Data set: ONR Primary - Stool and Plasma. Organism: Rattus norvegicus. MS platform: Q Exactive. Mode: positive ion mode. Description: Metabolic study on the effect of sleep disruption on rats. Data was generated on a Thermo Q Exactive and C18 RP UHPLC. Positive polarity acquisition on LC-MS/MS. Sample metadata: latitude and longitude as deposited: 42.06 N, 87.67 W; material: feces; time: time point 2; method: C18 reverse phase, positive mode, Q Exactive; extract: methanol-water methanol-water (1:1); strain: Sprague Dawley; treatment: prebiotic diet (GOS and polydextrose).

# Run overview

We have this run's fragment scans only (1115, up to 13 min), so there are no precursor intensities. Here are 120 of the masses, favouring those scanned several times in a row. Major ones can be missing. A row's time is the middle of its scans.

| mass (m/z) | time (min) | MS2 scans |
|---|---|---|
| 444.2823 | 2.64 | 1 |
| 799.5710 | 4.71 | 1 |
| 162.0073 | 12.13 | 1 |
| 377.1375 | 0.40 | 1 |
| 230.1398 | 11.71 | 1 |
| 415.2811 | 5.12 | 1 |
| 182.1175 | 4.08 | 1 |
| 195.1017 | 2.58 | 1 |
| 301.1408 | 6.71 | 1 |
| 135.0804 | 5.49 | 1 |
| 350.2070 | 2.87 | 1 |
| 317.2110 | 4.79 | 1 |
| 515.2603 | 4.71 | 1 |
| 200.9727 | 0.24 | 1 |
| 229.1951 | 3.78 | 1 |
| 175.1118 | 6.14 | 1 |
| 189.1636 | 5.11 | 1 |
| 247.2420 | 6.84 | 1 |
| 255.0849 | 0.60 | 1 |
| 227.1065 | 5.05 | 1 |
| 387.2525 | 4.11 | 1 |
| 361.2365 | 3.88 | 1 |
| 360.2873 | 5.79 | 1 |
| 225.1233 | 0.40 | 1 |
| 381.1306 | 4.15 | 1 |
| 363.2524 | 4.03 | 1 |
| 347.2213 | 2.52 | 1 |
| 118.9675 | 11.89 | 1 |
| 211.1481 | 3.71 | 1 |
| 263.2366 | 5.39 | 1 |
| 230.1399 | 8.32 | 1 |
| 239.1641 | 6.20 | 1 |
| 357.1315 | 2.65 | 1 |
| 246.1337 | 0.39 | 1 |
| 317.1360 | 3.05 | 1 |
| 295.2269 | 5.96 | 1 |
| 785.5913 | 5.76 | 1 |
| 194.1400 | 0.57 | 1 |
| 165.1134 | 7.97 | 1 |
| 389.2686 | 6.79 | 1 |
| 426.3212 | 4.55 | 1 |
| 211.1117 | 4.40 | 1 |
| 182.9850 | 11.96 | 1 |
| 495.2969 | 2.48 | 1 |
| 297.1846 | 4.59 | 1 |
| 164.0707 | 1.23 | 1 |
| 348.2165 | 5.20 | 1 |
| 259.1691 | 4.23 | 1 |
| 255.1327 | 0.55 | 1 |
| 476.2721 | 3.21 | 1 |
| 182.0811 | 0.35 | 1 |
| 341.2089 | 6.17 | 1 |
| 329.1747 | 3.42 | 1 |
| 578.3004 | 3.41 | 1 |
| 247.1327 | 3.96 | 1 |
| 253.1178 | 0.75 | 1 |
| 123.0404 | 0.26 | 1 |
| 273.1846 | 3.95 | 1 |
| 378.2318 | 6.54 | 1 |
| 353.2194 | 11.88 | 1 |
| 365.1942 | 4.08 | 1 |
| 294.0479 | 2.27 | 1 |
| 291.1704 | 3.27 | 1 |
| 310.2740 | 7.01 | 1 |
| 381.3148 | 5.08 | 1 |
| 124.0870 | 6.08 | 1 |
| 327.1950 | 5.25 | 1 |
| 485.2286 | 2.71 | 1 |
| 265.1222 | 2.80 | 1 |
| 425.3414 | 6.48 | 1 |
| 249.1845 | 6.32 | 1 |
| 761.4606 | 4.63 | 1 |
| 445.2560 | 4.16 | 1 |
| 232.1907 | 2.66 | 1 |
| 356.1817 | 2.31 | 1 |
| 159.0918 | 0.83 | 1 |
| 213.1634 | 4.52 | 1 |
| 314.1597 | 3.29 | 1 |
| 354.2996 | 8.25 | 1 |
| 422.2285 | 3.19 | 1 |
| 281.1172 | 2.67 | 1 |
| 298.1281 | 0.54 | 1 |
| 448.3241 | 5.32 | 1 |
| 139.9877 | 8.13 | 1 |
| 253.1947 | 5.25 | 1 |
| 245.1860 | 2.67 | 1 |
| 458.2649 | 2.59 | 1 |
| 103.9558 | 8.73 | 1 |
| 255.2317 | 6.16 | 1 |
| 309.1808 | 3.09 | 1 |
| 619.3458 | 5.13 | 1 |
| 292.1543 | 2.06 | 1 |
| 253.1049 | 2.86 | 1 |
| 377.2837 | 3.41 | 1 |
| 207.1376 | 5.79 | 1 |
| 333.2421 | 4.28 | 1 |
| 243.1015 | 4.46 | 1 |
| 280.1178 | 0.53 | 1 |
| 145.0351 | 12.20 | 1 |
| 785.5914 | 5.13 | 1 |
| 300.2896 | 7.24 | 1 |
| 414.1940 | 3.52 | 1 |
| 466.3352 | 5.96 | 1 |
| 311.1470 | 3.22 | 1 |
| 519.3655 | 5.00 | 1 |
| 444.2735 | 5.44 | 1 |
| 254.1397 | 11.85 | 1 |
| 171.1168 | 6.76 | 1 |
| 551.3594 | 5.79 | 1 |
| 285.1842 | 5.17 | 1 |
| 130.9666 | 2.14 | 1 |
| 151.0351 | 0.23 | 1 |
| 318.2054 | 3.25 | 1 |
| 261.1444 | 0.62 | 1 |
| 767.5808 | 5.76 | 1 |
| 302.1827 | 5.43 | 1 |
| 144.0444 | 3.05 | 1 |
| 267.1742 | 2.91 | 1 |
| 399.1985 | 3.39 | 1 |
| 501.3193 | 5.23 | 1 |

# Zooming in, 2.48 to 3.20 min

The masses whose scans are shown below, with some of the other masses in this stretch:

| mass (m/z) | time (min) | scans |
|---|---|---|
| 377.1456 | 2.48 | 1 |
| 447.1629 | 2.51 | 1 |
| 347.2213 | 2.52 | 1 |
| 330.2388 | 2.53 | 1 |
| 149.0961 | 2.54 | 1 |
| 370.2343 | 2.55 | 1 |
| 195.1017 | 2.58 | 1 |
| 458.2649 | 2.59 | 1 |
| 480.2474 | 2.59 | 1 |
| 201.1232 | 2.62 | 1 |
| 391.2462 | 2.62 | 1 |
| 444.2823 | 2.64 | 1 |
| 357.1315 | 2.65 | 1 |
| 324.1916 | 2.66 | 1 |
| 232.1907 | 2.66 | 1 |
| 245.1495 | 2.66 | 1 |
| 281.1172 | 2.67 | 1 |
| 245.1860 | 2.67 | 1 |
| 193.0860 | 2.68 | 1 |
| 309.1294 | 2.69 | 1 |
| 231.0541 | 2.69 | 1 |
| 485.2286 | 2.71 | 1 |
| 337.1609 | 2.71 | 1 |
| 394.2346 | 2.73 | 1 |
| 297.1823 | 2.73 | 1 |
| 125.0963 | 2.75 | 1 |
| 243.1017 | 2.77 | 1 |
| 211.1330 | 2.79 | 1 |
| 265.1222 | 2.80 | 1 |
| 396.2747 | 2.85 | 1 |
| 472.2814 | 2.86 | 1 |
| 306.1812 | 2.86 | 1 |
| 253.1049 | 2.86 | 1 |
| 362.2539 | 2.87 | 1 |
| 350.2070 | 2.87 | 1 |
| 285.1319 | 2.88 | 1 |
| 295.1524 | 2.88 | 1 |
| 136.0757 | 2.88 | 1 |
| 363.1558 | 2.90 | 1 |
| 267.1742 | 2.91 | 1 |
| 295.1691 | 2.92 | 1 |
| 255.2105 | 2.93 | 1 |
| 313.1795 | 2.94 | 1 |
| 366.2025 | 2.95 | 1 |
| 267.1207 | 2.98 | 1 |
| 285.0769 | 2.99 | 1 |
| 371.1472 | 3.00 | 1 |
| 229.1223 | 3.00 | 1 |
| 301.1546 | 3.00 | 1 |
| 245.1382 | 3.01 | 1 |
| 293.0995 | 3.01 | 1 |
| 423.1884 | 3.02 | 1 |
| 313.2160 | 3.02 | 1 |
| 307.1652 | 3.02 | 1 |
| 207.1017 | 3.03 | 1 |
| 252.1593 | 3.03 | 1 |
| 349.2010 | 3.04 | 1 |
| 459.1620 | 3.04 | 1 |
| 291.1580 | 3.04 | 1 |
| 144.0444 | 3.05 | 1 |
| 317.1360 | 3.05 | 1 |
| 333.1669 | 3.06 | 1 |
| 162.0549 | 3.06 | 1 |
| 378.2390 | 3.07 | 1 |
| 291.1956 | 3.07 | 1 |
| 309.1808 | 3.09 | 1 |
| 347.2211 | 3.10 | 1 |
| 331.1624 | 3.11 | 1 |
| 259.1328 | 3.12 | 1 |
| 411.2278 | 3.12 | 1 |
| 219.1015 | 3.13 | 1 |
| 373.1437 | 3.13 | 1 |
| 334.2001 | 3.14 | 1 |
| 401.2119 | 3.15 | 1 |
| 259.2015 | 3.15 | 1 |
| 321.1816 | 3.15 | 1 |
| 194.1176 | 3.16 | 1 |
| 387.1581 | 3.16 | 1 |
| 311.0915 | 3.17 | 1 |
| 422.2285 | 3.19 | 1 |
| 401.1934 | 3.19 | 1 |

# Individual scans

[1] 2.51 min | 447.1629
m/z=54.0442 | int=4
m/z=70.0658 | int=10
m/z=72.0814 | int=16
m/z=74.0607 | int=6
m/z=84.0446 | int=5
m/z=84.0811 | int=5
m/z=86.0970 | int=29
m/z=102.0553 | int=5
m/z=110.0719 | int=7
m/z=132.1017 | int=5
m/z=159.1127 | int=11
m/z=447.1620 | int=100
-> Low-mass fragments fit 159.1127 C7H15N2O2+, 132.1017 C6H14NO2+, 86.0970 C5H12N+, 84.0446 C4H6NO+, 72.0814 C4H10N+. Formula: undetermined. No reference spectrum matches.

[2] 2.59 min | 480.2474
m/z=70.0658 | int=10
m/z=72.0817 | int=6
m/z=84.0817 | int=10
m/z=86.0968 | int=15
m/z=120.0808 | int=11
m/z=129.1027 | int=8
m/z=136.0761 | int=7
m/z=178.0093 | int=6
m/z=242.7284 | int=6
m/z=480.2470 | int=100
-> Ion C25H35N3NaO5+, likely [M+Na]+ of C25H35N3O5; structure open. Likely class: Phenols. This ion alone may not settle the call.

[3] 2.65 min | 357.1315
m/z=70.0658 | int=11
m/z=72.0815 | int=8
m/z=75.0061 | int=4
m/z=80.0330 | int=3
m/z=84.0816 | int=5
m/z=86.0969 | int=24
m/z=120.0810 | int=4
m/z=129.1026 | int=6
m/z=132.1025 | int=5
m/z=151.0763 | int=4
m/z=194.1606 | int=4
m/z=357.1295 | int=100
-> Low-mass fragments fit 132.1025 C6H14NO2+, 129.1026 C6H13N2O+, 86.0969 C5H12N+, 72.0815 C4H10N+, 70.0658 C4H8N+. Formula: undetermined. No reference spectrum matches.

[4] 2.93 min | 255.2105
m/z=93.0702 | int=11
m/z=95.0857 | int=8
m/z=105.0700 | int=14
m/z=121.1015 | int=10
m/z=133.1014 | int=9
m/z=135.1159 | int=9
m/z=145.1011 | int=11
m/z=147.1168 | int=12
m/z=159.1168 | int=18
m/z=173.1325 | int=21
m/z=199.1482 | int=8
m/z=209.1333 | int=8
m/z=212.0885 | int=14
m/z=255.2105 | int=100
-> Mass differences fit C4H8 to 199.1482. Assigned product ions: 173.1325 C13H17+, 159.1168 C12H15+, 147.1168 C11H15+, 145.1011 C11H13+, 105.0700 C8H9+, 93.0702 C7H9+. Ion formula probably C19H27+.

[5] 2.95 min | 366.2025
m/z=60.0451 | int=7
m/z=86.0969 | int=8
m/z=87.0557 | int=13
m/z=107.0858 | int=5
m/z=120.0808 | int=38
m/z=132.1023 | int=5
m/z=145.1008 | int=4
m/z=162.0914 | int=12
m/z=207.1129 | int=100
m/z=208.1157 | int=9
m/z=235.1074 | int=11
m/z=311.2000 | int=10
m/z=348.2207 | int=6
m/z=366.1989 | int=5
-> Fragments: 207.1129 C11H15N2O2+, 120.0808 C8H10N+, 87.0557 C3H7N2O+. Ion C18H28N3O5+, likely [M+H]+ of C18H27N3O5; structure open. Likely class: Polypeptides.
Ranked candidates for C18H27N3O5 [M+H]+:
- Ser-Phe-Leu, CC(C)CC(NC(=O)C(Cc1ccccc1)NC(=O)C(N)CO)C(=O)O 20%
- Ser-Phe-Ile, CCC(C)C(NC(=O)C(Cc1ccccc1)NC(=O)C(N)CO)C(=O)O 14%
- not listed 66%

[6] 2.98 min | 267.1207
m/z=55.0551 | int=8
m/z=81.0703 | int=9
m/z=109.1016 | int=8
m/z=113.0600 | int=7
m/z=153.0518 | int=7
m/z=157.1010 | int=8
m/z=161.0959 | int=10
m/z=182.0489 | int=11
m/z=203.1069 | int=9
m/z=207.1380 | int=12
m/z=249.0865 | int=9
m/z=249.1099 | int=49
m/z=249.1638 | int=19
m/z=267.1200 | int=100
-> Mass differences fit H2O to 249.1099. Ion formula probably C12H20NaO5+. This ion alone may not settle the call.

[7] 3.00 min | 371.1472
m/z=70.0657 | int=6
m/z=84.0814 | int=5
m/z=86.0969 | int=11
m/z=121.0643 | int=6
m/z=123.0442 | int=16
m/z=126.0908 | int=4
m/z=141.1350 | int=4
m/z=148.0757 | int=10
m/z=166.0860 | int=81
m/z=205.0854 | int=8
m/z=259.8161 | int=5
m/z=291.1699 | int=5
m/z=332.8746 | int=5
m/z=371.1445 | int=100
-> Low-mass fragments fit 123.0442 C7H7O2+, 86.0969 C5H12N+, 84.0814 C5H10N+, 70.0657 C4H8N+. Formula: undetermined. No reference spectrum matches.

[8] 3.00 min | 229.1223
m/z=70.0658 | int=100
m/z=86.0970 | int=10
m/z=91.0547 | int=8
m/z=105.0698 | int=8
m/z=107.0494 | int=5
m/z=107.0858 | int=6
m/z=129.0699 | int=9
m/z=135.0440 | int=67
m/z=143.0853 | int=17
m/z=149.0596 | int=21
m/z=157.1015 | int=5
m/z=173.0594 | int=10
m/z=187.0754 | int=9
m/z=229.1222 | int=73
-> Low-mass fragments fit 143.0853 C11H11+, 129.0699 C10H9+, 91.0547 C7H7+, 86.0970 C5H12N+, 70.0658 C4H8N+. Formula: undetermined. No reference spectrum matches.

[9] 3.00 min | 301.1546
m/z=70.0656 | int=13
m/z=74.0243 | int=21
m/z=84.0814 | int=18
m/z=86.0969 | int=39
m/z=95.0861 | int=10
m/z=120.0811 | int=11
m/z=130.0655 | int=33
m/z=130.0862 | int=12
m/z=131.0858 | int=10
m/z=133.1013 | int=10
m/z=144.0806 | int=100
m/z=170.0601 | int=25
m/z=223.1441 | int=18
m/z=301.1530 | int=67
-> Tentative formulas, best first: C17H21N2O3+ 0.76. If right, neutral C17H20N2O3, [M+H]+. Under C17H21N2O3+: fragment formulas: 170.0601 C11H8NO+, 144.0806 C10H10N+, 130.0655 C9H8N+, 86.0969 C5H12N+, 84.0814 C5H10N+, 74.0243 C2H4NO2+. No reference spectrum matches.

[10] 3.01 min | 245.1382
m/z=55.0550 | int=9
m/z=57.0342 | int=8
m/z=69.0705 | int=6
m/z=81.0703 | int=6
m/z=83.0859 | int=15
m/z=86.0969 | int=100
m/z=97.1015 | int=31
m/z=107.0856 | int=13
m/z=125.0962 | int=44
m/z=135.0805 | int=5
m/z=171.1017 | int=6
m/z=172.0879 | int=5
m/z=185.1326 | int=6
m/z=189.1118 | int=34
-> Mass differences fit C6H10O5 to 83.0859. Low-mass fragments fit 125.0962 C8H13O+, 107.0856 C8H11+, 97.1015 C7H13+, 86.0969 C5H12N+, 83.0859 C6H11+. Formula: undetermined. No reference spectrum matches.

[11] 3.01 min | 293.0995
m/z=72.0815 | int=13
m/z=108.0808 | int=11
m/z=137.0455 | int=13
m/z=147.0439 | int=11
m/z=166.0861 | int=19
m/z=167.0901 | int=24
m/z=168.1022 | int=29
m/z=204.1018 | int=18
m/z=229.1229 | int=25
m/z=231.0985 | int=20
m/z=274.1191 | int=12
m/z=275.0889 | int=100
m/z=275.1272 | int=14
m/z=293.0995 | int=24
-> Mass differences fit H2O to 275.0889. Fragment formulas: 275.0889 C13H16NaO5+, 231.0985 C12H16NaO3+, 147.0439 C9H7O2+, 137.0455 C4H9O5+. Ion C13H18NaO6+, likely [M+Na]+ of C13H18O6; structure open.

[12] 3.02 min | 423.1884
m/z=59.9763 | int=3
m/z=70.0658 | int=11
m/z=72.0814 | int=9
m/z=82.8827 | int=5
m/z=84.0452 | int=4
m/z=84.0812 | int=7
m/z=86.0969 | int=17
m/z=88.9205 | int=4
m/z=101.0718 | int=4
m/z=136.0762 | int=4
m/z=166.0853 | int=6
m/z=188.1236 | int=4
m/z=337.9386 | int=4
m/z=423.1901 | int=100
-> Ion C22H28N2NaO5+, likely [M+Na]+ of C22H28N2O5; structure open. This ion alone may not settle the call.

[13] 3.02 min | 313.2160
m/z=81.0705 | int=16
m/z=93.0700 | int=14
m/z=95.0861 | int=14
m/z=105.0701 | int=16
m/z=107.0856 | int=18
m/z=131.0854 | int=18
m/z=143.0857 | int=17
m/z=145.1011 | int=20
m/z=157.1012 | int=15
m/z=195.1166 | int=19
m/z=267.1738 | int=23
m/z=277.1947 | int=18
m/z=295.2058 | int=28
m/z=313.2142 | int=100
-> Mass differences fit H2O to 295.2058, 2 H2O to 277.1947, C2H6O to 267.1738. Low-mass fragments fit 145.1011 C11H13+, 143.0857 C11H11+, 131.0854 C10H11+, 107.0856 C8H11+, 81.0705 C6H9+. Formula: undetermined. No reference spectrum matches.

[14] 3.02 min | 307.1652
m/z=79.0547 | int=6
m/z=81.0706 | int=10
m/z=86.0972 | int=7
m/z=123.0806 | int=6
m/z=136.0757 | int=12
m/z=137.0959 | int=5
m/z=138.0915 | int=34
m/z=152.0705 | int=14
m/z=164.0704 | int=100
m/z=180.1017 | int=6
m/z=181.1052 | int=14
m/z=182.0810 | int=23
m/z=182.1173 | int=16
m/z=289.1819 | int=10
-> Peaks explained: 182.1173 C10H16NO2+, 182.0810 C9H12NO3+, 164.0704 C9H10NO2+, 138.0915 C8H12NO+. Ion formula probably C16H23N2O4+.

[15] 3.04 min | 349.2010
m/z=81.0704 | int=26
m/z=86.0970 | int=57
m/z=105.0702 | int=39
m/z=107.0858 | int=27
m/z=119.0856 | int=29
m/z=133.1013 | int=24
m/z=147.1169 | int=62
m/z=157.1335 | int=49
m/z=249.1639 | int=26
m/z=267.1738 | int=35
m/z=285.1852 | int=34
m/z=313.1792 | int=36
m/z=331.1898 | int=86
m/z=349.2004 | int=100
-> Mass differences fit H2O to 331.1898, 2 H2O to 313.1792, CH2O2 + H2O to 285.1852. Low-mass fragments fit 157.1335 C8H17N2O+, 147.1169 C11H15+, 119.0856 C9H11+, 105.0702 C8H9+, 86.0970 C5H12N+. Formula: undetermined. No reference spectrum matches.

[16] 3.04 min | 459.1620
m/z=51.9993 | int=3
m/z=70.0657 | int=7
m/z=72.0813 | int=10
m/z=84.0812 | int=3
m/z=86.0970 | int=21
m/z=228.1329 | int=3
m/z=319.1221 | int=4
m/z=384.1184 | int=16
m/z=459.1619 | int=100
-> Low-mass fragments fit 86.0970 C5H12N+, 84.0812 C5H10N+, 72.0813 C4H10N+, 70.0657 C4H8N+. Formula: undetermined. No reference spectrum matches.

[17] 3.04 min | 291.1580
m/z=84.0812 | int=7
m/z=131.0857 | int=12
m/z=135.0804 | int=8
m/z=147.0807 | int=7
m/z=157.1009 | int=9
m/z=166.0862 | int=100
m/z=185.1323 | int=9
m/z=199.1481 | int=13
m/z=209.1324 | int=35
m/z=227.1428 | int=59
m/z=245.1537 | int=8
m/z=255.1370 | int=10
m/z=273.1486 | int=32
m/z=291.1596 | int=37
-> Mass differences fit H2O to 273.1486, 2 H2O to 255.1370, CH2O2 + H2O to 227.1428. Assigned product ions: 273.1486 C17H21O3+, 227.1428 C16H19O+, 209.1324 C16H17+, 199.1481 C15H19+, 157.1009 C12H13+, 131.0857 C10H11+. Ion formula probably C17H23O4+.

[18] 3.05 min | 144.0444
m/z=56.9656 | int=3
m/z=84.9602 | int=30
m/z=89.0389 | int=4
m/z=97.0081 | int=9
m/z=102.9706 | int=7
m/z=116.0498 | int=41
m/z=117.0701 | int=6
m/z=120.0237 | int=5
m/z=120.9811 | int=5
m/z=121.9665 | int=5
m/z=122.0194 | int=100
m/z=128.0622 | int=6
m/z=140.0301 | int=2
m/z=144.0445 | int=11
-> Mass differences fit CO to 116.0498. Ion formula probably C9H6NO+. This scan alone may not settle the call. Much of the strong signal is not assigned to this ion.

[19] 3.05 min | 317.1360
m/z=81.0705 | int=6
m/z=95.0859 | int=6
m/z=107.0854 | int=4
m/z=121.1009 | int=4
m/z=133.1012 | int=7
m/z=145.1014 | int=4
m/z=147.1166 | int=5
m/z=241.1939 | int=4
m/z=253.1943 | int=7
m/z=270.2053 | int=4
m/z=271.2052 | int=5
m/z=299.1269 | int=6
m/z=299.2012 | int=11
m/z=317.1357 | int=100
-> Mass differences fit H2O to 299.1269. Low-mass fragments fit 147.1166 C11H15+, 133.1012 C10H13+, 121.1009 C9H13+, 95.0859 C7H11+, 81.0705 C6H9+. Formula: undetermined. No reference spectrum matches.

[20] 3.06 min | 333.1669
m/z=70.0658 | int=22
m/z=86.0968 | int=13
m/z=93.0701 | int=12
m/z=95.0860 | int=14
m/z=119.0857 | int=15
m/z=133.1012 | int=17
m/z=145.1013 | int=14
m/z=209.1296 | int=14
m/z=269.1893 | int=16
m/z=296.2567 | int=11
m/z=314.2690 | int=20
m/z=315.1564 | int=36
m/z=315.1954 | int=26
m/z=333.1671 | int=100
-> Mass differences fit H2O to 315.1564. Low-mass fragments fit 145.1013 C11H13+, 133.1012 C10H13+, 119.0857 C9H11+, 95.0860 C7H11+, 86.0968 C5H12N+. Formula: undetermined. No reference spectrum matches.

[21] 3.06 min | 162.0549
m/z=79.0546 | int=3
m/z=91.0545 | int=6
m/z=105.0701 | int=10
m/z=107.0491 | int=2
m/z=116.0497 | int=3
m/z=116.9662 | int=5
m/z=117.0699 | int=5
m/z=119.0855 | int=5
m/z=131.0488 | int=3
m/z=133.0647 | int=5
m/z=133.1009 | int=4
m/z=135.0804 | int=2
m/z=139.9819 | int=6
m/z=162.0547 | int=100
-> Mass differences fit CH2O2 to 116.0497. Fragments: 116.0497 C8H6N+, 107.0491 C7H7O+, 91.0545 C7H7+, 79.0546 C6H7+. Ion formula probably C9H8NO2+.

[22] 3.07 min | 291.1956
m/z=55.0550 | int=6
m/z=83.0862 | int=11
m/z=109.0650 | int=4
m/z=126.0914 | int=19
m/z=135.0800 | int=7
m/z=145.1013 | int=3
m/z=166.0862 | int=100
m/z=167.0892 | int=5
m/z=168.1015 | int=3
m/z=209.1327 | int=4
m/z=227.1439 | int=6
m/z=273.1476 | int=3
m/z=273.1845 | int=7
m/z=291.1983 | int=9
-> Ion formula probably C18H27O3+. This scan alone may not settle the call. Much of the strong signal is not assigned to this ion.

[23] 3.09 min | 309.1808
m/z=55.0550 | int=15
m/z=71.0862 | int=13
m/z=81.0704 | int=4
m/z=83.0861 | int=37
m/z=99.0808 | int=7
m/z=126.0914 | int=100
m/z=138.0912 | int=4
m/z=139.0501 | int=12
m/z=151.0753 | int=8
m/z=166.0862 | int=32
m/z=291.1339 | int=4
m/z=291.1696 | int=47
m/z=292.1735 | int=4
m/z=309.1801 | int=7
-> Mass differences fit H2O to 291.1696. Ion C16H25N2O4+, likely [M+H]+ of C16H24N2O4; structure open. Likely class: Carboxylic acids and derivatives. This scan alone may not settle the call.

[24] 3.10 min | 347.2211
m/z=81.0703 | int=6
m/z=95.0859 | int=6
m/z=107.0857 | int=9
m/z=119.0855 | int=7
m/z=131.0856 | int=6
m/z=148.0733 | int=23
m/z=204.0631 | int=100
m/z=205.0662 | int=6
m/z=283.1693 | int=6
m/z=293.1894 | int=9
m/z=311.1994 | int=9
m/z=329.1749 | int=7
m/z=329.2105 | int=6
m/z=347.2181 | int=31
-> Assigned ions: 293.1894 C21H25O+, 119.0855 C9H11+, 107.0857 C8H11+. The ion is C21H31O4+.

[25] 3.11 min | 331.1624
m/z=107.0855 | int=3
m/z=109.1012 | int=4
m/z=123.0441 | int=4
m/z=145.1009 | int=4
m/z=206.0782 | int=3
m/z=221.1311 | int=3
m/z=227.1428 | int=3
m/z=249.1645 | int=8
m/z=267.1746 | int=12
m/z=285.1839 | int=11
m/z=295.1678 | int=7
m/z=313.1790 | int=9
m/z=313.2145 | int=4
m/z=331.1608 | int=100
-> Comes out with scan 23, and the two masses fit one molecule, C16H24N2O4, as [M+H]+ there and [M+Na]+ here. Going by this scan only: Low-mass fragments fit 145.1009 C11H13+, 123.0441 C7H7O2+, 109.1012 C8H13+, 107.0855 C8H11+. Formula: undetermined. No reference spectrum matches.

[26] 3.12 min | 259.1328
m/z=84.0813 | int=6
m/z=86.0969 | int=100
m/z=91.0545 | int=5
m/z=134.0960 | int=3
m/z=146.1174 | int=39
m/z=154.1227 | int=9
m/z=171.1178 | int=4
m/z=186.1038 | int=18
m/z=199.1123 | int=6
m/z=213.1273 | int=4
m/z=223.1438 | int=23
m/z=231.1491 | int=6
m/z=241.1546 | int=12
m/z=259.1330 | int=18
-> Low-mass fragments fit 154.1227 C9H16NO+, 91.0545 C7H7+, 86.0969 C5H12N+, 84.0813 C5H10N+. Formula: undetermined. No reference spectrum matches.

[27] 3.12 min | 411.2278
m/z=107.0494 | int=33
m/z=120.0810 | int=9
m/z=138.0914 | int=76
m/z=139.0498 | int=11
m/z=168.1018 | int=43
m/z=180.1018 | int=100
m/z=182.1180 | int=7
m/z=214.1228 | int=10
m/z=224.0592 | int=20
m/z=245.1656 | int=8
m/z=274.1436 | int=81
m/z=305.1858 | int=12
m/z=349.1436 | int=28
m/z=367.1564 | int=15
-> Ion C24H31N2O4+, likely [M+H]+ of C24H30N2O4; structure open. This scan alone may not settle the call.

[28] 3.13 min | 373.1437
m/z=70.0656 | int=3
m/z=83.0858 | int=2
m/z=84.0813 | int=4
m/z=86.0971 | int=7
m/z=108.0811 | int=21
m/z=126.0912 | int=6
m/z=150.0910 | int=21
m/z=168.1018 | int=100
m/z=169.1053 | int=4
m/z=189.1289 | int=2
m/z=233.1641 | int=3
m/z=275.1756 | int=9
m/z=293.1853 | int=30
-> Low-mass fragments fit 126.0912 C7H12NO+, 108.0811 C7H10N+, 86.0971 C5H12N+. Formula: undetermined. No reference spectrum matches.

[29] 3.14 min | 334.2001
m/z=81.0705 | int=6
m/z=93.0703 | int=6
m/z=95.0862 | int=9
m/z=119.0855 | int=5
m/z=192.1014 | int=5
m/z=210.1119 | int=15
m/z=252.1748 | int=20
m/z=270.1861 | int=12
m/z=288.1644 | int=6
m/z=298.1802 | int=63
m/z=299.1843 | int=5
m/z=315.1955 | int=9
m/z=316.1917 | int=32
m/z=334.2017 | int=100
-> Mass differences fit 2 H2O to 298.1802. Fragment formulas: 316.1917 C19H26NO3+, 298.1802 C19H24NO2+, 252.1748 C18H22N+. Ion C19H28NO4+, likely [M+H]+ of C19H27NO4; structure open.
Ranked candidates for C19H27NO4 [M+H]+:
- Drotebanol, COc1ccc2c(c1OC)C13CCN(C)C(C2)C1(O)CCC(O)C3 31%
- not listed 69%

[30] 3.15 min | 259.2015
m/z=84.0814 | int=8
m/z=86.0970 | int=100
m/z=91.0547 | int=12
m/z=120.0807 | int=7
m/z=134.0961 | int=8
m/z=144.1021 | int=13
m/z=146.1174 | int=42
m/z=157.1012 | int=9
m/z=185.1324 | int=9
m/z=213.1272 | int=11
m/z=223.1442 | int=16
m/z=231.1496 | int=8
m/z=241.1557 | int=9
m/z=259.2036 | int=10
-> Assigned product ions: 146.1174 C7H16NO2+, 144.1021 C7H14NO2+, 134.0961 C9H12N+, 91.0547 C7H7+, 86.0970 C5H12N+, 84.0814 C5H10N+. Ion formula probably C13H27N2O3+. Likely class: Carboxylic acids and derivatives.

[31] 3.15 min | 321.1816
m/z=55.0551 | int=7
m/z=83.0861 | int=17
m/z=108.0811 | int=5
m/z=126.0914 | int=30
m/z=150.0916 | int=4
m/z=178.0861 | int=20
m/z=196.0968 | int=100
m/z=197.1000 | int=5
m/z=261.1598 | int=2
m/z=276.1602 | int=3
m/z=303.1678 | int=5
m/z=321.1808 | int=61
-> Fragment formulas: 196.0968 C10H14NO3+, 178.0861 C10H12NO2+, 126.0914 C7H12NO+. Ion formula probably C17H25N2O4+.

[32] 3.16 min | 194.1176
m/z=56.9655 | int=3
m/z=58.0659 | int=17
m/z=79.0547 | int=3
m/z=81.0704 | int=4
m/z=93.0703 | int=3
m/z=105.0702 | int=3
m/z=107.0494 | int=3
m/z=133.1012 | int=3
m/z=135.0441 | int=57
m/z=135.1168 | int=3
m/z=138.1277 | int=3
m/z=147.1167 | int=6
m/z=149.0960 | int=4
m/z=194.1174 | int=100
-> Mass differences fit C3H9N to 135.0441. Assigned product ions: 149.0960 C10H13O+, 135.0441 C8H7O2+, 81.0704 C6H9+, 58.0659 C3H8N+. [M]+ of C11H16NO2; best candidate, uncertain: (4-carboxyphenyl)methyl-trimethylazanium, C[N+](C)(C)Cc1ccc(C(=O)O)cc1.
Ranked candidates for C11H16NO2 [M]+:
- (4-carboxyphenyl)methyl-trimethylazanium, C[N+](C)(C)Cc1ccc(C(=O)O)cc1 54%
- (3-carboxyphenyl)methyl-trimethylazanium, C[N+](C)(C)Cc1cccc(C(=O)O)c1 6%
- not listed 40%

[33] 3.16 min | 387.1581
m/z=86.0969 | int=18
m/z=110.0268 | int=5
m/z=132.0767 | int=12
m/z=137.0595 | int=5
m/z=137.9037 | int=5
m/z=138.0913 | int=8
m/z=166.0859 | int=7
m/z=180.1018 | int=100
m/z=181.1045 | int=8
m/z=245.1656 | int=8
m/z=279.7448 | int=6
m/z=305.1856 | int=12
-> Ion formula probably C17H27N2O6S+. This scan alone may not settle the call.
Ranked candidates for C17H26N2O6S [M+H]+:
- Cc1ccc(S(=O)(=O)NCC2OC(CO)C(O)C2N2CCOCC2)cc1 15%
- not listed 85%

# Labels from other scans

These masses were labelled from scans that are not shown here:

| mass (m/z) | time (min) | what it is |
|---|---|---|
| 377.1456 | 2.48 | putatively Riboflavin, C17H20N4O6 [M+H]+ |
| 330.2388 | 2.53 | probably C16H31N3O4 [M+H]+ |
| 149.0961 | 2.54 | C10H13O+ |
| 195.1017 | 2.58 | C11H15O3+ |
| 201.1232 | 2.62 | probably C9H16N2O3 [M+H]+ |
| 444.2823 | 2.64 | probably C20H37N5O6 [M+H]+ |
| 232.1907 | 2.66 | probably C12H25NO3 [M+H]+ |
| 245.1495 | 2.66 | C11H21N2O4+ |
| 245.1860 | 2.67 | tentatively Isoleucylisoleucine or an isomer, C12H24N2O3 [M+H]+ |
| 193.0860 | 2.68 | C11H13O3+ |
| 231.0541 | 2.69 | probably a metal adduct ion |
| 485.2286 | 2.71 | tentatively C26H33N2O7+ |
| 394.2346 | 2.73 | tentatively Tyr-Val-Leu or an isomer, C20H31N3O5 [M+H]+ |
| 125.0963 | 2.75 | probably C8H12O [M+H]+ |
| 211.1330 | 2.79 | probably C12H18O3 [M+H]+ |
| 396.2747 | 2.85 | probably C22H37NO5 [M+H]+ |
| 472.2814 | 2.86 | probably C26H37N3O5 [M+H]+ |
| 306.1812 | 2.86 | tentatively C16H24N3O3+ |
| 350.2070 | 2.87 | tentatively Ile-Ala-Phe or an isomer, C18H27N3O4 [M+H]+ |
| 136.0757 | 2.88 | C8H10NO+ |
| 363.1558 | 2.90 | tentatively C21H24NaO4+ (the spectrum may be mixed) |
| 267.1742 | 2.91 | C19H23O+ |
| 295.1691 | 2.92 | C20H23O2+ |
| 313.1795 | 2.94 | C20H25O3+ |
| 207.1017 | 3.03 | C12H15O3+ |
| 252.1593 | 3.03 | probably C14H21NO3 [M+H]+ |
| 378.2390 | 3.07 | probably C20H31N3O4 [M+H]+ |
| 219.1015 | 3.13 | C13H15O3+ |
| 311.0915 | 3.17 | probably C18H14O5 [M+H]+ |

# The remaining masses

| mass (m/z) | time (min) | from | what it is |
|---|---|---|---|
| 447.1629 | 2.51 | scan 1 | unknown |
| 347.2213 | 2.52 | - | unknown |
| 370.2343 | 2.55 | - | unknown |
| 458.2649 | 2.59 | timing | probably [M+H]+ of the molecule that gives 480.2474 (C25H35N3O5) |
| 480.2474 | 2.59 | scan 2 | probably C25H35N3O5 [M+Na]+ |
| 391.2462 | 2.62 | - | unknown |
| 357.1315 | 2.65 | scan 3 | unknown |
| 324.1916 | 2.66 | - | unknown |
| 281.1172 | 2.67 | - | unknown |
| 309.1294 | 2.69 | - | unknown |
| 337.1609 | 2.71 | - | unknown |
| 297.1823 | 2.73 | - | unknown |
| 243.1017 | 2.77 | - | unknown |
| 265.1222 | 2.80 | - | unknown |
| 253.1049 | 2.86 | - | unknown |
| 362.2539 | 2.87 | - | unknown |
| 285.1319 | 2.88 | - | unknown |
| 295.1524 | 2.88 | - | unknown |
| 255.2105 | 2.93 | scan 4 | tentatively C19H27+ |
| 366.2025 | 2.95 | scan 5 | probably C18H27N3O5 [M+H]+ |
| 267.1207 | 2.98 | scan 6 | tentatively C12H20NaO5+ |
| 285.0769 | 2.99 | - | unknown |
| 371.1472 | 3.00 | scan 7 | unknown |
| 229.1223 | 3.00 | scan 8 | unknown |
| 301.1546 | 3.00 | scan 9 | unknown |
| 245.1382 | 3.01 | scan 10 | unknown |
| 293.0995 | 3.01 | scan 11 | probably C13H18O6 [M+Na]+ |
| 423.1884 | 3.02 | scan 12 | probably C22H28N2O5 [M+Na]+ |
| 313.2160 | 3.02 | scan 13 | unknown |
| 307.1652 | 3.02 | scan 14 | tentatively C16H23N2O4+ |
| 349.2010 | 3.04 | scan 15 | unknown |
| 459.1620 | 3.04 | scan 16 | unknown |
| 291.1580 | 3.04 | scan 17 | tentatively C17H23O4+ |
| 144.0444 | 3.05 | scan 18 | tentatively C9H6NO+ (the spectrum may be mixed) |
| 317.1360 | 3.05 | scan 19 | unknown |
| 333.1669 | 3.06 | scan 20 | unknown |
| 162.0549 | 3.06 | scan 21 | tentatively C9H8NO2+ |
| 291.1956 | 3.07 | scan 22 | tentatively C18H27O3+ (the spectrum may be mixed) |
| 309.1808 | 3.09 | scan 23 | probably C16H24N2O4 [M+H]+ |
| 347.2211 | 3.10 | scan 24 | probably C21H31O4+ |
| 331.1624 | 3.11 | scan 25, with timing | probably [M+Na]+ of the molecule that gives 309.1808 (C16H24N2O4) |
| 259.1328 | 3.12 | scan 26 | unknown |
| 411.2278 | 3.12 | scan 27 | probably C24H30N2O4 [M+H]+ |
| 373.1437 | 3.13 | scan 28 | unknown |
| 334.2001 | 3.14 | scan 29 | probably C19H27NO4 [M+H]+ |
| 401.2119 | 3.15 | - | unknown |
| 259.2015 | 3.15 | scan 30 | tentatively C13H27N2O3+ |
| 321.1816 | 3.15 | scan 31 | tentatively C17H25N2O4+ |
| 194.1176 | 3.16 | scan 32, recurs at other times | tentatively (4-carboxyphenyl)methyl-trimethylazanium, C11H16NO2 [M]+, usually a lab contaminant (perhaps background, or a peak's tail) |
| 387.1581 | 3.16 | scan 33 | tentatively C17H27N2O6S+ |
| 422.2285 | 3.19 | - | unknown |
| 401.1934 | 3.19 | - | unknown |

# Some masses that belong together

- At 2.59 min, 2 masses probably come from one molecule, C25H35N3O5: 480.2474 [M+Na]+ and 458.2649 [M+H]+.
- At 3.09 min, 2 masses probably come from one molecule, C16H24N2O4: 309.1808 [M+H]+ and 331.1624 [M+Na]+.